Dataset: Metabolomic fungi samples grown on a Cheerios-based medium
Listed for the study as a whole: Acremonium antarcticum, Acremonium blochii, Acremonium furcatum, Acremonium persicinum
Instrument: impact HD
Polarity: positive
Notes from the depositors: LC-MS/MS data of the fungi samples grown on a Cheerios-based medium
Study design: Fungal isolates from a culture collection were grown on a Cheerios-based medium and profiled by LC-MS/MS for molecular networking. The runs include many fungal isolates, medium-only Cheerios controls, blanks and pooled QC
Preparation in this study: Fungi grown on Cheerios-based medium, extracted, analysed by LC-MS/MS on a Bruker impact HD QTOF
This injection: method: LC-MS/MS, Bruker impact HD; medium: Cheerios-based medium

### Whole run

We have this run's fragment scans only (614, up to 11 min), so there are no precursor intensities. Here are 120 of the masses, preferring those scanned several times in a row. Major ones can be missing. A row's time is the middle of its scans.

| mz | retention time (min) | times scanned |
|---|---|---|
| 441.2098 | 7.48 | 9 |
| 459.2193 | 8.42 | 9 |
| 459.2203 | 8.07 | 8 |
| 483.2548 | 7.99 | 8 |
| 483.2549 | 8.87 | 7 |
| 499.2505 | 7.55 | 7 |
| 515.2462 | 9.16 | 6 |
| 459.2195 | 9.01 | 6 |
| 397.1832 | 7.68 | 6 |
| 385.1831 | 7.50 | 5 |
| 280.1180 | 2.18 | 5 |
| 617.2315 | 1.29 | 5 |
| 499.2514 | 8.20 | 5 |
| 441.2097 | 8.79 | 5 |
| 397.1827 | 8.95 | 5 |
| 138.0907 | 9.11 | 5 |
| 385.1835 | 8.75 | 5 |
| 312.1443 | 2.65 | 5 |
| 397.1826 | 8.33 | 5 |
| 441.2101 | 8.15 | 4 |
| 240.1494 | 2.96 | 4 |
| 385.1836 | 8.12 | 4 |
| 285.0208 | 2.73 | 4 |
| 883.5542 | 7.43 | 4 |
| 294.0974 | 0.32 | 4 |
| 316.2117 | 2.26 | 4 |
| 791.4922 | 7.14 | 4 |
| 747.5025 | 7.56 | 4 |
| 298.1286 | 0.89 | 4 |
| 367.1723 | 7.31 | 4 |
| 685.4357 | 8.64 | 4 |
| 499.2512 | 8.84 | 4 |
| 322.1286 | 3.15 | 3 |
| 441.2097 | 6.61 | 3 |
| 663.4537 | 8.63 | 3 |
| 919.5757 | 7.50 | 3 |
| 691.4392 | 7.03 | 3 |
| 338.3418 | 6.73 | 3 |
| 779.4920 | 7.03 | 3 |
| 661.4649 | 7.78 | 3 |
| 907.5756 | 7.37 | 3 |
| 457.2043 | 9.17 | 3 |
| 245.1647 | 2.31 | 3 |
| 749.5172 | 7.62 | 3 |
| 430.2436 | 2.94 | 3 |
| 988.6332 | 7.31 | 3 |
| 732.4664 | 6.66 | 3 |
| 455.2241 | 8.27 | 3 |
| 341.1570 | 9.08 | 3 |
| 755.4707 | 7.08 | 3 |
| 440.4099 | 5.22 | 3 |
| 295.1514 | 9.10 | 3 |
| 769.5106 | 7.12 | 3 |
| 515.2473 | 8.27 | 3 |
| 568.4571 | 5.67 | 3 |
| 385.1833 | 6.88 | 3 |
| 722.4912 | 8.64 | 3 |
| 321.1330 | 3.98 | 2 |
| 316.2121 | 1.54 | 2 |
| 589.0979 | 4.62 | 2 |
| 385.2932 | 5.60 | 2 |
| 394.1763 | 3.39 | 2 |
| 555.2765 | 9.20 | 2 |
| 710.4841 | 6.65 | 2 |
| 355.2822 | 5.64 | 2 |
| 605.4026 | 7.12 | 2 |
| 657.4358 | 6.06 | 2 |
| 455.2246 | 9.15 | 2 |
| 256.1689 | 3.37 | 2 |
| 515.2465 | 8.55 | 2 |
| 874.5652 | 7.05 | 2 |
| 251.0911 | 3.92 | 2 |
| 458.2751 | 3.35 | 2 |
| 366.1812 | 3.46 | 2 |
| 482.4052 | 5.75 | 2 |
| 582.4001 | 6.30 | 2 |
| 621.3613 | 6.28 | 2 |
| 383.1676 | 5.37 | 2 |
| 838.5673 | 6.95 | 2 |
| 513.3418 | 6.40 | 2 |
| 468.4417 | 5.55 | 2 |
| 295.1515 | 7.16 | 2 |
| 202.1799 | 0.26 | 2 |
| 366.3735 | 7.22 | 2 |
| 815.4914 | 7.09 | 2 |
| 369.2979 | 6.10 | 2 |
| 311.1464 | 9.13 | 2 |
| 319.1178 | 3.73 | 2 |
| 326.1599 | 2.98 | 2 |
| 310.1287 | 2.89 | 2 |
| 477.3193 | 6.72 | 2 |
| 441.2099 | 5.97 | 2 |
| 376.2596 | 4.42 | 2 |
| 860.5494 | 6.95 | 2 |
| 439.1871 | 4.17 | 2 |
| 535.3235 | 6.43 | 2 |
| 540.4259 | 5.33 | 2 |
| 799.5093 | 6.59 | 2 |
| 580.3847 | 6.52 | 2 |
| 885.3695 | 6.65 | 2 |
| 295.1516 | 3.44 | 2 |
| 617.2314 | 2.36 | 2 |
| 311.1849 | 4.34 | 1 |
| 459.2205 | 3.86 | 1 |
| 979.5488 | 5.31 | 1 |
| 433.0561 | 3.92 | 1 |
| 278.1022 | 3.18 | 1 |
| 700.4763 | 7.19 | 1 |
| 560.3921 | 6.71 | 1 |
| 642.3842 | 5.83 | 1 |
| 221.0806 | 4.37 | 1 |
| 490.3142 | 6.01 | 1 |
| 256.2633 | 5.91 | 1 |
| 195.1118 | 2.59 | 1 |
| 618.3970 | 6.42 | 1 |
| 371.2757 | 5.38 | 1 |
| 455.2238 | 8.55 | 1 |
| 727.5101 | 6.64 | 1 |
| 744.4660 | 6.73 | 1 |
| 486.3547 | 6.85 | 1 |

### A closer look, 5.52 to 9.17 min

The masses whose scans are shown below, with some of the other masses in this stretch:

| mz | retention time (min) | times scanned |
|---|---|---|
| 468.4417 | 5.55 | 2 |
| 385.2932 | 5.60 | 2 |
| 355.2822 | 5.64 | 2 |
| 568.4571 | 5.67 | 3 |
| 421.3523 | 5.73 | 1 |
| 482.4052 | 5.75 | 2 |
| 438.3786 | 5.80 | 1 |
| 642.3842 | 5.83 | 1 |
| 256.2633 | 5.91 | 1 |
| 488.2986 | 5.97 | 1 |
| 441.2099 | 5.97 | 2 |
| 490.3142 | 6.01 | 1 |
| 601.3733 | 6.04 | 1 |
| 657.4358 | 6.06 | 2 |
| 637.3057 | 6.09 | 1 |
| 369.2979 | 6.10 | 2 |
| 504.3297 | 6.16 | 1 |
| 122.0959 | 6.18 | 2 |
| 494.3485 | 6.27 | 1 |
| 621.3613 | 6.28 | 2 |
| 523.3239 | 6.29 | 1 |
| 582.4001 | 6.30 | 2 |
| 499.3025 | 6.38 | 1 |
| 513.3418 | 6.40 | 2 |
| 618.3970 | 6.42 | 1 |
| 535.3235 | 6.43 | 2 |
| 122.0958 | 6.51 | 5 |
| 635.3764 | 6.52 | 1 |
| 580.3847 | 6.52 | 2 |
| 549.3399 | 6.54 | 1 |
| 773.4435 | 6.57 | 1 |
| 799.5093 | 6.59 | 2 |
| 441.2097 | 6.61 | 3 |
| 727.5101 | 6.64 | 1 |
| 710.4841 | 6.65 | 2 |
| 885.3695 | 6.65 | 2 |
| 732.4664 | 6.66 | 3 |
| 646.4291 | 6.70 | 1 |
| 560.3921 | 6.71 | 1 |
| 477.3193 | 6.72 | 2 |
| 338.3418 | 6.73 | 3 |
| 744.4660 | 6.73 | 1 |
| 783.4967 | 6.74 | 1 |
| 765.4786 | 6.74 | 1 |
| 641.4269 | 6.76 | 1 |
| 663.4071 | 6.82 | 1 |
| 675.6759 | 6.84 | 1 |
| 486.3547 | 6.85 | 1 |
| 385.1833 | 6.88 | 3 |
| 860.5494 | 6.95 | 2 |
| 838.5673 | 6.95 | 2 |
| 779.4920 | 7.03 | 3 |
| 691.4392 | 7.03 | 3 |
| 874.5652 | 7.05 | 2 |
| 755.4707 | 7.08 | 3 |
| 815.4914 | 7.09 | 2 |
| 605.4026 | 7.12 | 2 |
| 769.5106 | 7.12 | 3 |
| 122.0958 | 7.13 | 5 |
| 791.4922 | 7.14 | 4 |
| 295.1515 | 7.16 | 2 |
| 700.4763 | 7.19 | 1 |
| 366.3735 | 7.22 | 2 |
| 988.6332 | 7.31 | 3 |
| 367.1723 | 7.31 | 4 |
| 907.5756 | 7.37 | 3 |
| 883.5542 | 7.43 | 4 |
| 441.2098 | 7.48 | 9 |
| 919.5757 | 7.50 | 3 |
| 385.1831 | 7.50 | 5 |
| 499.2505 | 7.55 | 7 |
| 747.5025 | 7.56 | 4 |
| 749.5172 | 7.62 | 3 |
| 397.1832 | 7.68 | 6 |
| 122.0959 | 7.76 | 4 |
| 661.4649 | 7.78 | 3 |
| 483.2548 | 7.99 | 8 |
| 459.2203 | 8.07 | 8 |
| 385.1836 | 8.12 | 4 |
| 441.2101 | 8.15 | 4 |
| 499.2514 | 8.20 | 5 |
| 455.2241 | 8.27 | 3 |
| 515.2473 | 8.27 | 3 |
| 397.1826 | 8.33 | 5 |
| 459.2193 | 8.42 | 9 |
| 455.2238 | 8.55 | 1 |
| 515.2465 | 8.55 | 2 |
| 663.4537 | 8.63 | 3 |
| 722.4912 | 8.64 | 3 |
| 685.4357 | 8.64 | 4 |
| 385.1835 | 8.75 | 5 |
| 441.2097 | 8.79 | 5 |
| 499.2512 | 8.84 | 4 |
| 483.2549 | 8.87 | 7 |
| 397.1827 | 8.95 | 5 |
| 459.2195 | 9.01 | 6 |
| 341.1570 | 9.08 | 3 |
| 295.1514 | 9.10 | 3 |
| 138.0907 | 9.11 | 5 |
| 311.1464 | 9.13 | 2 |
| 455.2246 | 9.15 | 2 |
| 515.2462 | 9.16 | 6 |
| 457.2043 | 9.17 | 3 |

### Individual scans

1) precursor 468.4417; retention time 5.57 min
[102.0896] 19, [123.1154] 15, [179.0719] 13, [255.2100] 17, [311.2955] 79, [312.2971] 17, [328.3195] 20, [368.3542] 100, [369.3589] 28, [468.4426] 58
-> No annotation.

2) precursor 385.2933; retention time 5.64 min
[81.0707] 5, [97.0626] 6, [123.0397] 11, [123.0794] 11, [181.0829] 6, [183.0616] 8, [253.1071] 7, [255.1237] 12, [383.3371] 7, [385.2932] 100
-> Not annotated.

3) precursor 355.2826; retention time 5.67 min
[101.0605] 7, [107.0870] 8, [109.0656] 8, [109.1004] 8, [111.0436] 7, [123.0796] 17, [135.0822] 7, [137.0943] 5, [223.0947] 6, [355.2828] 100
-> Tentative composition C21H39O4+. A better scan would help confirm this.

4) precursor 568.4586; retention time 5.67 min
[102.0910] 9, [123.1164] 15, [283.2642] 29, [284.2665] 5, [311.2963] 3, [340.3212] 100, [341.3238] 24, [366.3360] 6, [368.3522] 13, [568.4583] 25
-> Tentative composition C33H62NO6+. A better scan would help confirm this.

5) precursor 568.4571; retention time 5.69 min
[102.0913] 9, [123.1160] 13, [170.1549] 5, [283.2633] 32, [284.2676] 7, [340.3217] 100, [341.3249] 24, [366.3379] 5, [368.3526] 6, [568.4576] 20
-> Tentative composition C33H62NO6+. A better scan would help confirm this.

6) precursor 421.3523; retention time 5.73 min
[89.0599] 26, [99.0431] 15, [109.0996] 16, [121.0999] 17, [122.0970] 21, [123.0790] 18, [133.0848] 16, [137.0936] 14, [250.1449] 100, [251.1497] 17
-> Small ions: 89.0599 C4H9O2+.

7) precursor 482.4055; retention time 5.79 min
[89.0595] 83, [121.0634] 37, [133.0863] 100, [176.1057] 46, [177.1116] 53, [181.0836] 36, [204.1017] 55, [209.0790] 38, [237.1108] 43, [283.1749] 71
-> Tentative composition C25H56NO7+. This spectrum alone may not be enough to confirm it.

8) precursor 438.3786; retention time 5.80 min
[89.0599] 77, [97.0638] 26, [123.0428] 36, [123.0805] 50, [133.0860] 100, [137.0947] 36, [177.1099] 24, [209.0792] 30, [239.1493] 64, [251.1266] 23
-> Tentative composition C23H52NO6+.

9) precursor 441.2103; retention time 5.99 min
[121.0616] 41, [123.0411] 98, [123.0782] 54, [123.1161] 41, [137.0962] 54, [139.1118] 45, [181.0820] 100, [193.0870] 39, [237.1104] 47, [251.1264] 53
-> Tentative composition C20H34NaO9+. A better scan would help confirm this. Estimated probability 0.75.
Peaks:
- m/z 121.0616 C6H10NaO+
- m/z 123.1161 C9H15+
- m/z 137.0962 C9H13O+
- m/z 139.1118 C9H15O+
- m/z 181.0820 C8H14NaO3+
- m/z 251.1264 C14H19O4+

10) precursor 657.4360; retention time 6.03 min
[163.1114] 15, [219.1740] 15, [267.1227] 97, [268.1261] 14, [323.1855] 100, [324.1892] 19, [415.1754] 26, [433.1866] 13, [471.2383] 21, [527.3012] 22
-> Ion formula C39H61O8+; adduct and structure open.

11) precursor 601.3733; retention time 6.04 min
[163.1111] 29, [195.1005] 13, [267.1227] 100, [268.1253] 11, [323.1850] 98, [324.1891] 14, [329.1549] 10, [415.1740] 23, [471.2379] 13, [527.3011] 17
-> C35H53O8+; most likely C35H52O8 as [M+H]+. No structure assigned. Estimated probability 0.76. Likely class: Benzene and substituted derivatives.
Peaks:
- m/z 163.1111 C11H15O+
- m/z 195.1005 C11H15O3+
- m/z 267.1227 C14H19O5+
- m/z 323.1850 C18H27O5+
- m/z 415.1740 C23H27O7+
- m/z 471.2379 C27H35O7+
Ranked candidates for C35H52O8 [M+H]+:
- CC(C)(C)c1cc(CCC(=O)OCC(CO)(CO)COC(=O)CCc2cc(C(C)(C)C)c(O)c(C(C)(C)C)c2)ccc1O (in silico), p=12%
- not listed, p=88%

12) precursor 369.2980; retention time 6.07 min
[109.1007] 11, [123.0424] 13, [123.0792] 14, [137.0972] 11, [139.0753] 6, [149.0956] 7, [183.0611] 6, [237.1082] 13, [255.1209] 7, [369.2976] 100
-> Small ions: 149.0956 C10H13O+, 139.0753 C8H11O2+, 109.1007 C8H13+.

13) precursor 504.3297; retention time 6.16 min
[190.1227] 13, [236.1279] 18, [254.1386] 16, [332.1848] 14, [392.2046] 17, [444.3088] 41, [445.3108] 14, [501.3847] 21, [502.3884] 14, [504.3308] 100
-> Tentative composition C27H47NNaO6+.

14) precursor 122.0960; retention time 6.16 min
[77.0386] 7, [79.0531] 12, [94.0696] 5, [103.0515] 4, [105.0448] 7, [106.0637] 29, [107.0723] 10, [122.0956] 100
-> Ion formula C8H12N+; adduct and structure open. A better scan would help confirm this.

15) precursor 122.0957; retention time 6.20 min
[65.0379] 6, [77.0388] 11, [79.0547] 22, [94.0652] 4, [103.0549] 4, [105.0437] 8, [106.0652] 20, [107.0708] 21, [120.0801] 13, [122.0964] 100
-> C8H12N+; most likely C8H11N as [M+H]+. No structure assigned. Estimated probability 0.88.
Peaks:
- m/z 65.0379 C5H5+ (C3H7N lost)
- m/z 77.0388 C6H5+ (C2H7N lost)
- m/z 79.0547 C6H7+ (C2H5N lost)
- m/z 94.0652 C6H8N+ (C2H4 lost)
- m/z 106.0652 C7H8N+ (CH4 lost)
- m/z 122.0964 precursor
Ranked candidates for C8H11N [M+H]+:
- 2,4,6-Trimethylpyridine, Cc1cc(C)nc(C)c1, p=21%
- 3,5-Xylidine, Cc1cc(C)cc(N)c1, p=4%
- 2,3-Xylidine, Cc1cccc(N)c1C, p=3%
- 2,4-Dimethylaniline, Cc1ccc(N)c(C)c1, p=3%
- not listed, p=69%

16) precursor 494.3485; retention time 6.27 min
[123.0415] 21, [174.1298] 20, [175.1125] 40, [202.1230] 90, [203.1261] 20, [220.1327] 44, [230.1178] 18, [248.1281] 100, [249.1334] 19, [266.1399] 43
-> Tentative composition C28H48NO6+. This ion alone may not settle the call.

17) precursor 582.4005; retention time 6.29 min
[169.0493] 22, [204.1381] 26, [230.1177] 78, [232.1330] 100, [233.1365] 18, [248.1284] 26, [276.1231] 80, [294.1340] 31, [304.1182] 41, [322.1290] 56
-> Small ions: 169.0493 C8H9O4+.

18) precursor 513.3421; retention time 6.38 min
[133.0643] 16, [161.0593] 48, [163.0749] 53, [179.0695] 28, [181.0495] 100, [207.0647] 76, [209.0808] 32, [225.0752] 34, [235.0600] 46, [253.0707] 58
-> C28H49O8+; most likely C28H48O8 as [M+H]+. No structure assigned. Estimated probability 0.86.
Peaks:
- m/z 133.0643 C9H9O+
- m/z 161.0593 C10H9O2+
- m/z 163.0749 C10H11O2+
- m/z 179.0695 C10H11O3+
- m/z 181.0495 C9H9O4+
- m/z 207.0647 C11H11O4+
- m/z 225.0752 C11H13O5+
- m/z 235.0600 C12H11O5+
- m/z 253.0707 C12H13O6+

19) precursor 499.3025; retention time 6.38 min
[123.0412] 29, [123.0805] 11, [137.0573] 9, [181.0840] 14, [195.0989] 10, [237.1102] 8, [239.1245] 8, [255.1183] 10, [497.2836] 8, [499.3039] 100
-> C28H44NaO6+; most likely C28H44O6 as [M+Na]+. No structure assigned. This ion alone may not settle the call. Estimated probability 0.81.
Peaks:
- m/z 195.0989 C9H16NaO3+
- m/z 239.1245 C11H20NaO4+
- m/z 499.3039 precursor

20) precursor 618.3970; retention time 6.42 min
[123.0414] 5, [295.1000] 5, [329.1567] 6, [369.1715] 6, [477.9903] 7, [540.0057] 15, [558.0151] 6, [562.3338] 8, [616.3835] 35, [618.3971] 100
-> Mass differences fit C4H8 to 562.3338.

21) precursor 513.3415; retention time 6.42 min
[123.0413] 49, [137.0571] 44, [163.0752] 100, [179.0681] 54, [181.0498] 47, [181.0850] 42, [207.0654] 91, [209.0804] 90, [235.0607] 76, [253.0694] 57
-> Tentative composition C28H49O8+. Estimated probability 0.50.
Peaks:
- m/z 163.0752 C10H11O2+
- m/z 181.0498 C9H9O4+
- m/z 181.0850 C10H13O3+
- m/z 207.0654 C11H11O4+
- m/z 253.0694 C12H13O6+

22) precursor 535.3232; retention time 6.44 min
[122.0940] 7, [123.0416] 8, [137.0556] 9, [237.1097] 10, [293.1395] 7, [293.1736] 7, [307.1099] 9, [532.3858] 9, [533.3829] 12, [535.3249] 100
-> Appears at about the same time as scan 18, and the two masses fit one molecule, C28H48O8, as [M+H]+ there and [M+Na]+ here. So this ion is probably C28H48NaO8+.
Peaks:
- m/z 237.1097 C11H18NaO4+
- m/z 293.1736 C17H25O4+
- m/z 535.3249 precursor

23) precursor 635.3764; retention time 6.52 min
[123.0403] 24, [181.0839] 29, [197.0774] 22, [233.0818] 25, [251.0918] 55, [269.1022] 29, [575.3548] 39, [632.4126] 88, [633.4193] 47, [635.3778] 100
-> Mass differences fit C2H4O2 to 575.3548.

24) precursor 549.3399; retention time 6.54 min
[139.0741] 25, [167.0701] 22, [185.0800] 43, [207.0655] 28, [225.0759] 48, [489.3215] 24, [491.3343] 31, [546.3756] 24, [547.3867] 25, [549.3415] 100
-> Small ions: 167.0701 C9H11O3+.

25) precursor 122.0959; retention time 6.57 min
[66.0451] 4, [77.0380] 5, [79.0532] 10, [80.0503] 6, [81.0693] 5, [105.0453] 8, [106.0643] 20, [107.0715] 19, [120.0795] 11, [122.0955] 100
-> Tentative composition C8H12N+. A better scan would help confirm this.

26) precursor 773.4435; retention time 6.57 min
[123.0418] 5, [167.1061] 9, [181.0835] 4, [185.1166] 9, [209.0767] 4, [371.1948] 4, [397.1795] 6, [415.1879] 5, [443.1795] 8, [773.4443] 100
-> Tentative composition C41H66NaO12+. Estimated probability 0.66.
Peaks:
- m/z 167.1061 C10H15O2+
- m/z 181.0835 C8H14NaO3+
- m/z 185.1166 C10H17O3+
- m/z 397.1795 C27H25O3+
- m/z 773.4443 precursor

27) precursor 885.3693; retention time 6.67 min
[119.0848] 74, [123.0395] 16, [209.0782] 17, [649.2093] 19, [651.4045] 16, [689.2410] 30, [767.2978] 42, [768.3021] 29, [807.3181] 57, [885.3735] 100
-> Mass differences fit C6H6 to 807.3181. Small ions: 119.0848 C9H11+.

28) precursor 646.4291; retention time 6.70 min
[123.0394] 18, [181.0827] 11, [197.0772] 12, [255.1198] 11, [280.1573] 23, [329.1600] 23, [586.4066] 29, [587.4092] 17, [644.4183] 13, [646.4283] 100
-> Mass differences fit C2H4O2 to 586.4066.

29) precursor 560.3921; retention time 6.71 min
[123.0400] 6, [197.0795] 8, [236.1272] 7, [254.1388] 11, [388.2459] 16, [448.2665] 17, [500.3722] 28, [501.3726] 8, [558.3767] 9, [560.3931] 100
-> C31H55NNaO6+; most likely C31H55NO6 as [M+Na]+. No structure assigned. Estimated probability 0.70.
Peaks:
- m/z 197.0795 C10H13O4+
- m/z 236.1272 C13H18NO3+
- m/z 254.1388 C13H20NO4+
- m/z 388.2459 C21H35NNaO4+
- m/z 448.2665 C23H39NNaO6+
- m/z 500.3722 C31H50NO4+
- m/z 560.3931 precursor

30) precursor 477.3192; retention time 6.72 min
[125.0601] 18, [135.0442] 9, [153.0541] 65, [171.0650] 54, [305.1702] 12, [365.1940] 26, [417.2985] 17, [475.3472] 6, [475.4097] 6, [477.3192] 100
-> C26H46NaO6+; most likely C26H46O6 as [M+Na]+. No structure assigned. Estimated probability 0.89.
Peaks:
- m/z 125.0601 C7H9O2+
- m/z 135.0442 C8H7O2+
- m/z 153.0541 C8H9O3+
- m/z 171.0650 C8H11O4+
- m/z 305.1702 C16H26NaO4+
- m/z 417.2985 C26H41O4+
- m/z 477.3192 precursor
Ranked candidates for C26H46O6 [M+Na]+:
- CCCCC(CC)COC(=O)C1CCC(OC(C)=O)CC1C(=O)OCC(CC)CCCC (in silico), p=6%
- CCCCC(CC)COC(=O)C1CC(OC(C)=O)CC(C(=O)OCC(CC)CCCC)C1 (in silico), p=4%
- not listed, p=90%

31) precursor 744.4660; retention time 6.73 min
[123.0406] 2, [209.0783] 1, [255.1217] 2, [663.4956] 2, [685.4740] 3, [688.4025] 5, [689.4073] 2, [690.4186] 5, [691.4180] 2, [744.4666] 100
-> Mass differences fit C4H8 to 688.4025.

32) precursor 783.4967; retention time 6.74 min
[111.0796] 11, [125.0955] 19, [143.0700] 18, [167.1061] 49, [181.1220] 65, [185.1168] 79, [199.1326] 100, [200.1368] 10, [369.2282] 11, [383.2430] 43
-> Small ions: 143.0700 C7H11O3+, 125.0955 C8H13O+.

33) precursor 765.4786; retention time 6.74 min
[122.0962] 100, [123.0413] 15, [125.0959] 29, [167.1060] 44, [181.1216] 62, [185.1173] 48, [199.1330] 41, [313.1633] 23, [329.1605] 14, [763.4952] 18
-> Ion formula C42H69O12+; adduct and structure open. Estimated probability 0.98.
Peaks:
- m/z 125.0959 C8H13O+
- m/z 167.1060 C10H15O2+
- m/z 181.1216 C11H17O2+
- m/z 185.1173 C10H17O3+
- m/z 199.1330 C11H19O3+
- m/z 313.1633 C16H25O6+

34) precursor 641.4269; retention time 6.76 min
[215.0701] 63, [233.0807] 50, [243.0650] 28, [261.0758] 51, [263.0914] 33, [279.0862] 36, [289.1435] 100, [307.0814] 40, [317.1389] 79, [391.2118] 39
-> Tentative composition C35H61O10+. This ion alone may not settle the call. Estimated probability 0.57.
Peaks:
- m/z 215.0701 C13H11O3+
- m/z 233.0807 C13H13O4+
- m/z 243.0650 C14H11O4+
- m/z 261.0758 C14H13O5+
- m/z 263.0914 C14H15O5+
- m/z 279.0862 C14H15O6+
- m/z 289.1435 C17H21O4+
- m/z 307.0814 C15H15O7+

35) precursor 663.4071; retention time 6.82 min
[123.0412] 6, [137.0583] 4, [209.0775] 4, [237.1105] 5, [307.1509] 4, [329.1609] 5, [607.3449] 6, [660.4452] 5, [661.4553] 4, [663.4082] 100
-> C35H60NaO10+; most likely C35H60O10 as [M+Na]+. No structure assigned. A better scan would help confirm this. Estimated probability 0.72.
Peaks:
- m/z 237.1105 C13H17O4+
- m/z 307.1509 C15H24NaO5+
- m/z 607.3449 C31H52NaO10+ (C4H8 lost)
- m/z 663.4082 precursor

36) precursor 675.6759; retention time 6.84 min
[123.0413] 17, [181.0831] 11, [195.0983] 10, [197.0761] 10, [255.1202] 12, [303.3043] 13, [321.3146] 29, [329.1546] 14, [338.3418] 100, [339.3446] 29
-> Tentative composition C44H87N2O2+. Estimated probability 0.79.
Peaks:
- m/z 303.3043 C22H39+
- m/z 321.3146 C22H41O+
- m/z 338.3418 C22H44NO+

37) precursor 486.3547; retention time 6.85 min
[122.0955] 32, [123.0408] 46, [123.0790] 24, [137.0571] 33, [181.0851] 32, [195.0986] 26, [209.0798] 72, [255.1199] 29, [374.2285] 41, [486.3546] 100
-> Small ions: 122.0955 C8H12N+.

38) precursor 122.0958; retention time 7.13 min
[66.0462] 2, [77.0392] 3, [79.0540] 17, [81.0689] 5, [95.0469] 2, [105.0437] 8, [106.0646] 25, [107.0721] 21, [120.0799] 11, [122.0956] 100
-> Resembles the [M+H]+ spectrum of 3,5-Dimethylpyridine (Cc1cncc(C)c1, m/z 108.0808); the precursor differs by +CH2. Ion C8H12N+, neutral C8H11N. Probably one more CH2 (methylated form or homolog); the site is not known. The formula is firmer than the structure.
Peaks:
- m/z 77.0392 C6H5+ (C2H7N lost)
- m/z 79.0540 C6H7+ (C2H5N lost)
- m/z 81.0689 C6H9+ (C2H3N lost)
- m/z 106.0646 C7H8N+ (CH4 lost)
- m/z 107.0721 C7H9N+•
- m/z 122.0956 precursor

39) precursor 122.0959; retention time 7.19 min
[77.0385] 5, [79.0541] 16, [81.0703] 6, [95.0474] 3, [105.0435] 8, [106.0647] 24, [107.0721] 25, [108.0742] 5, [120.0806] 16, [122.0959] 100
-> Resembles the [M+H]+ spectrum of 3,5-Dimethylpyridine (Cc1cncc(C)c1, m/z 108.0808); the precursor differs by +CH2. Likely C8H11N, observed as [M+H]+. Most simply one more CH2 (methylated form or homolog), position undetermined. The link is tentative.
Peaks:
- m/z 77.0385 C6H5+ (C2H7N lost)
- m/z 79.0541 C6H7+ (C2H5N lost)
- m/z 81.0703 C6H9+ (C2H3N lost)
- m/z 106.0647 C7H8N+ (CH4 lost)
- m/z 107.0721 C7H9N+•
- m/z 122.0959 precursor

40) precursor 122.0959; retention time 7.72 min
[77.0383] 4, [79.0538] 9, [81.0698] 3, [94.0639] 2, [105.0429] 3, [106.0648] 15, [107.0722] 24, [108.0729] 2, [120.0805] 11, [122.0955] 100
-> Ion formula C8H12N+; adduct and structure open. Estimated probability 0.92.
Peaks:
- m/z 77.0383 C6H5+ (C2H7N lost)
- m/z 79.0538 C6H7+ (C2H5N lost)
- m/z 81.0698 C6H9+ (C2H3N lost)
- m/z 94.0639 C6H8N+ (C2H4 lost)
- m/z 106.0648 C7H8N+ (CH4 lost)
- m/z 107.0722 C7H9N+•
- m/z 122.0955 precursor

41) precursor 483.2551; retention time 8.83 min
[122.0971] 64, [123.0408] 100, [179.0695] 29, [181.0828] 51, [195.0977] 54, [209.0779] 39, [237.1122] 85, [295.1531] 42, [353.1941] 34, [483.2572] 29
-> Formula C22H35FN6O3S ([M+H]+), rings plus double bonds: 8. No structure assigned.
Peaks:
- m/z 122.0971 C5H13FNO+
- m/z 195.0977 C7H11N6O+
- m/z 295.1531 C9H23N6O3S+
- m/z 483.2572 precursor

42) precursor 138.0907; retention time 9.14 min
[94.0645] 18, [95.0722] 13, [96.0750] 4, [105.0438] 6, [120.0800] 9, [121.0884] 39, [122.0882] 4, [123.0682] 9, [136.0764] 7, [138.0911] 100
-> C8H12NO+; most likely C8H11NO as [M+H]+. No structure assigned. Estimated probability 0.91.
Peaks:
- m/z 94.0645 C6H8N+ (C2H4O lost)
- m/z 120.0800 C8H10N+ (H2O lost)
- m/z 121.0884 C8H11N+•
- m/z 138.0911 precursor

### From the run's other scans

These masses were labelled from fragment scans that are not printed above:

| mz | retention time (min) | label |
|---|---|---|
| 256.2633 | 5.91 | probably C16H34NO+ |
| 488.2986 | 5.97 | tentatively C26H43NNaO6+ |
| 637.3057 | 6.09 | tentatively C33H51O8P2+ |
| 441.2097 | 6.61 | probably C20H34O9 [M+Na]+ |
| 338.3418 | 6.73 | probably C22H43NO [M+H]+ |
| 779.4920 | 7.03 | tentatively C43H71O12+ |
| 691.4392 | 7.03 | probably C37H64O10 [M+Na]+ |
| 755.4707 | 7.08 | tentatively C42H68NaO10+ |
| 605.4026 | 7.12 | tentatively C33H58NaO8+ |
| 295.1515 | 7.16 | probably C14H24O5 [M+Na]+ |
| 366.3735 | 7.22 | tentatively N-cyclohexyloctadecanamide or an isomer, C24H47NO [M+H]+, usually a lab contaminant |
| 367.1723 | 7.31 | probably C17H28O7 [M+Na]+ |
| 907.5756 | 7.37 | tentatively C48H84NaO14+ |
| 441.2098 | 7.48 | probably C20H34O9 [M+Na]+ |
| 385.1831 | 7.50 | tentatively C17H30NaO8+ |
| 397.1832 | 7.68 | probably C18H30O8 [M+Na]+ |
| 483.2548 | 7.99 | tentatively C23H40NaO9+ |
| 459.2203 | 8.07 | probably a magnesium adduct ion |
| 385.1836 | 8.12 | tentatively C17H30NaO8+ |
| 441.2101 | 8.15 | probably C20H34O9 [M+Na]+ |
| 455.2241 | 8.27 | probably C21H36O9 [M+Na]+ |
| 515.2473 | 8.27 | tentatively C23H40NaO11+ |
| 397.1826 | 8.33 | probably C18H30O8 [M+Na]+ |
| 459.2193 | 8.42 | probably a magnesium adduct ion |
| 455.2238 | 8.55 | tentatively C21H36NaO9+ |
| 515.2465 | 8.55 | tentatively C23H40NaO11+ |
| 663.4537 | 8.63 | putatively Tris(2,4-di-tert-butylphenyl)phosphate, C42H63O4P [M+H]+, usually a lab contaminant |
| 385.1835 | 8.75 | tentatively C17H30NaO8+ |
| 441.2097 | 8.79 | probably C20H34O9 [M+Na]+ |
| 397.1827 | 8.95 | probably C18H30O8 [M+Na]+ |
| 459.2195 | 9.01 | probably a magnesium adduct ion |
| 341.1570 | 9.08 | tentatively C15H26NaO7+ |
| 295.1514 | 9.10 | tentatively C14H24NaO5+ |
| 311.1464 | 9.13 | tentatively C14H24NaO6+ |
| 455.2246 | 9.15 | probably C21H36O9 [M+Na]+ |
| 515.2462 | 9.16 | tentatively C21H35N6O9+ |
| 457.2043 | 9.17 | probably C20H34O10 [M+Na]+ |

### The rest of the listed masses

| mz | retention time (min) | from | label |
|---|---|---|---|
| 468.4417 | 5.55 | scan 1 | unknown |
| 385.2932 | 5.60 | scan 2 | unknown |
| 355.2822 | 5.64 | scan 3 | tentatively C21H39O4+ |
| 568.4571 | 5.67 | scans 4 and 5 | tentatively C33H62NO6+ |
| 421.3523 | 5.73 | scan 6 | unknown |
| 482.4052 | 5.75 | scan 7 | tentatively C25H56NO7+ |
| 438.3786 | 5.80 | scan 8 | tentatively C23H52NO6+ |
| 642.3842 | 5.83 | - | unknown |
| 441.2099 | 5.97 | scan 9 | tentatively C20H34NaO9+ |
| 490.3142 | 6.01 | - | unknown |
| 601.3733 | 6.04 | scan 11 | probably C35H52O8 [M+H]+ |
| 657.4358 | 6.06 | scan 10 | probably C39H61O8+ |
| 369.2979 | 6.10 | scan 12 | unknown |
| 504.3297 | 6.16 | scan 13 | tentatively C27H47NNaO6+ |
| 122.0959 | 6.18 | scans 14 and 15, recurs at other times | probably C8H11N [M+H]+ (perhaps background, or a peak's tail) |
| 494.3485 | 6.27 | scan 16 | tentatively C28H48NO6+ |
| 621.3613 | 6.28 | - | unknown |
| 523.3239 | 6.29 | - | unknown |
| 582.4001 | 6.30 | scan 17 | unknown |
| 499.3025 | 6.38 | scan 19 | probably C28H44O6 [M+Na]+ |
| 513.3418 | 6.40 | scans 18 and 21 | probably C28H48O8 [M+H]+ |
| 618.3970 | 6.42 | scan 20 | unknown |
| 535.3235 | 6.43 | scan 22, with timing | probably [M+Na]+ of the molecule that gives 513.3418 (C28H48O8) |
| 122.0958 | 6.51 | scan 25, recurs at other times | tentatively C8H12N+ (perhaps background, or a peak's tail) |
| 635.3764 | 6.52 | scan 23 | unknown |
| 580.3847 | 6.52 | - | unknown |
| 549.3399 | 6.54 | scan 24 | unknown |
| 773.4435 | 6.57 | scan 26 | tentatively C41H66NaO12+ |
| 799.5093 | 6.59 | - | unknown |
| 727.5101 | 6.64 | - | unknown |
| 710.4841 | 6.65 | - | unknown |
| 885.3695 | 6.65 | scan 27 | unknown |
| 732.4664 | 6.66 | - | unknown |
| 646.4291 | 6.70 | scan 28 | unknown |
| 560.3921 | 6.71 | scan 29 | probably C31H55NO6 [M+Na]+ |
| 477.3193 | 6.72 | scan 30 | probably C26H46O6 [M+Na]+ |
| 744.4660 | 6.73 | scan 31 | unknown |
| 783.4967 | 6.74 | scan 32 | unknown |
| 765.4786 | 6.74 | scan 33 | C42H69O12+ |
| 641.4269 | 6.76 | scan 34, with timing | probably [M+H]+ of the molecule that gives 663.4071 (C35H60O10) |
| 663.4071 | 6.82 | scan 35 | probably C35H60O10 [M+Na]+ |
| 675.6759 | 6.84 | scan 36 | tentatively C44H87N2O2+ |
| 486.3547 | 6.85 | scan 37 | unknown |
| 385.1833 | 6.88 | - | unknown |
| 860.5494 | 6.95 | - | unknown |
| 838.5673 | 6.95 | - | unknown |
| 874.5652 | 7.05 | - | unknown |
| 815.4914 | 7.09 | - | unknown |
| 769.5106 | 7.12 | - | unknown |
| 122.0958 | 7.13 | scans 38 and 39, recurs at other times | probably C8H11N [M+H]+ (perhaps background, or a peak's tail) |
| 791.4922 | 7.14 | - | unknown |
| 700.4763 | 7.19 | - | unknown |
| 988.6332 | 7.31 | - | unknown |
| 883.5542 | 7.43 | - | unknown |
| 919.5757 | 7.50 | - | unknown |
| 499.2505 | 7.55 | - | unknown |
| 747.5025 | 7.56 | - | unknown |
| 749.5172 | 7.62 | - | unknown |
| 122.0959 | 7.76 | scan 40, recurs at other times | C8H12N+ (perhaps background, or a peak's tail) |
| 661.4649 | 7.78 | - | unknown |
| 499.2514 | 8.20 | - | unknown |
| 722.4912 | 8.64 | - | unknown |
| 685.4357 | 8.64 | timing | probably [M+Na]+ of the molecule that gives 663.4537 (putatively Tris(2,4-di-tert-butylphenyl)phosphate), usually a lab contaminant |
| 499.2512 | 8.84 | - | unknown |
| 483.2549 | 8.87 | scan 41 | probably C22H35FN6O3S [M+H]+ |
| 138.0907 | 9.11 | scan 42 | probably C8H11NO [M+H]+ |

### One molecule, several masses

- At 6.40 min, 2 masses probably come from one molecule, C28H48O8: 513.3418 [M+H]+ and 535.3235 [M+Na]+.
- At 6.82 min, 2 masses probably come from one molecule, C35H60O10: 663.4071 [M+Na]+ and 641.4269 [M+H]+.
- At 8.63 min, 2 masses probably come from one molecule, putatively Tris(2,4-di-tert-butylphenyl)phosphate (C42H63O4P), usually a lab contaminant: 663.4537 [M+H]+ and 685.4357 [M+Na]+.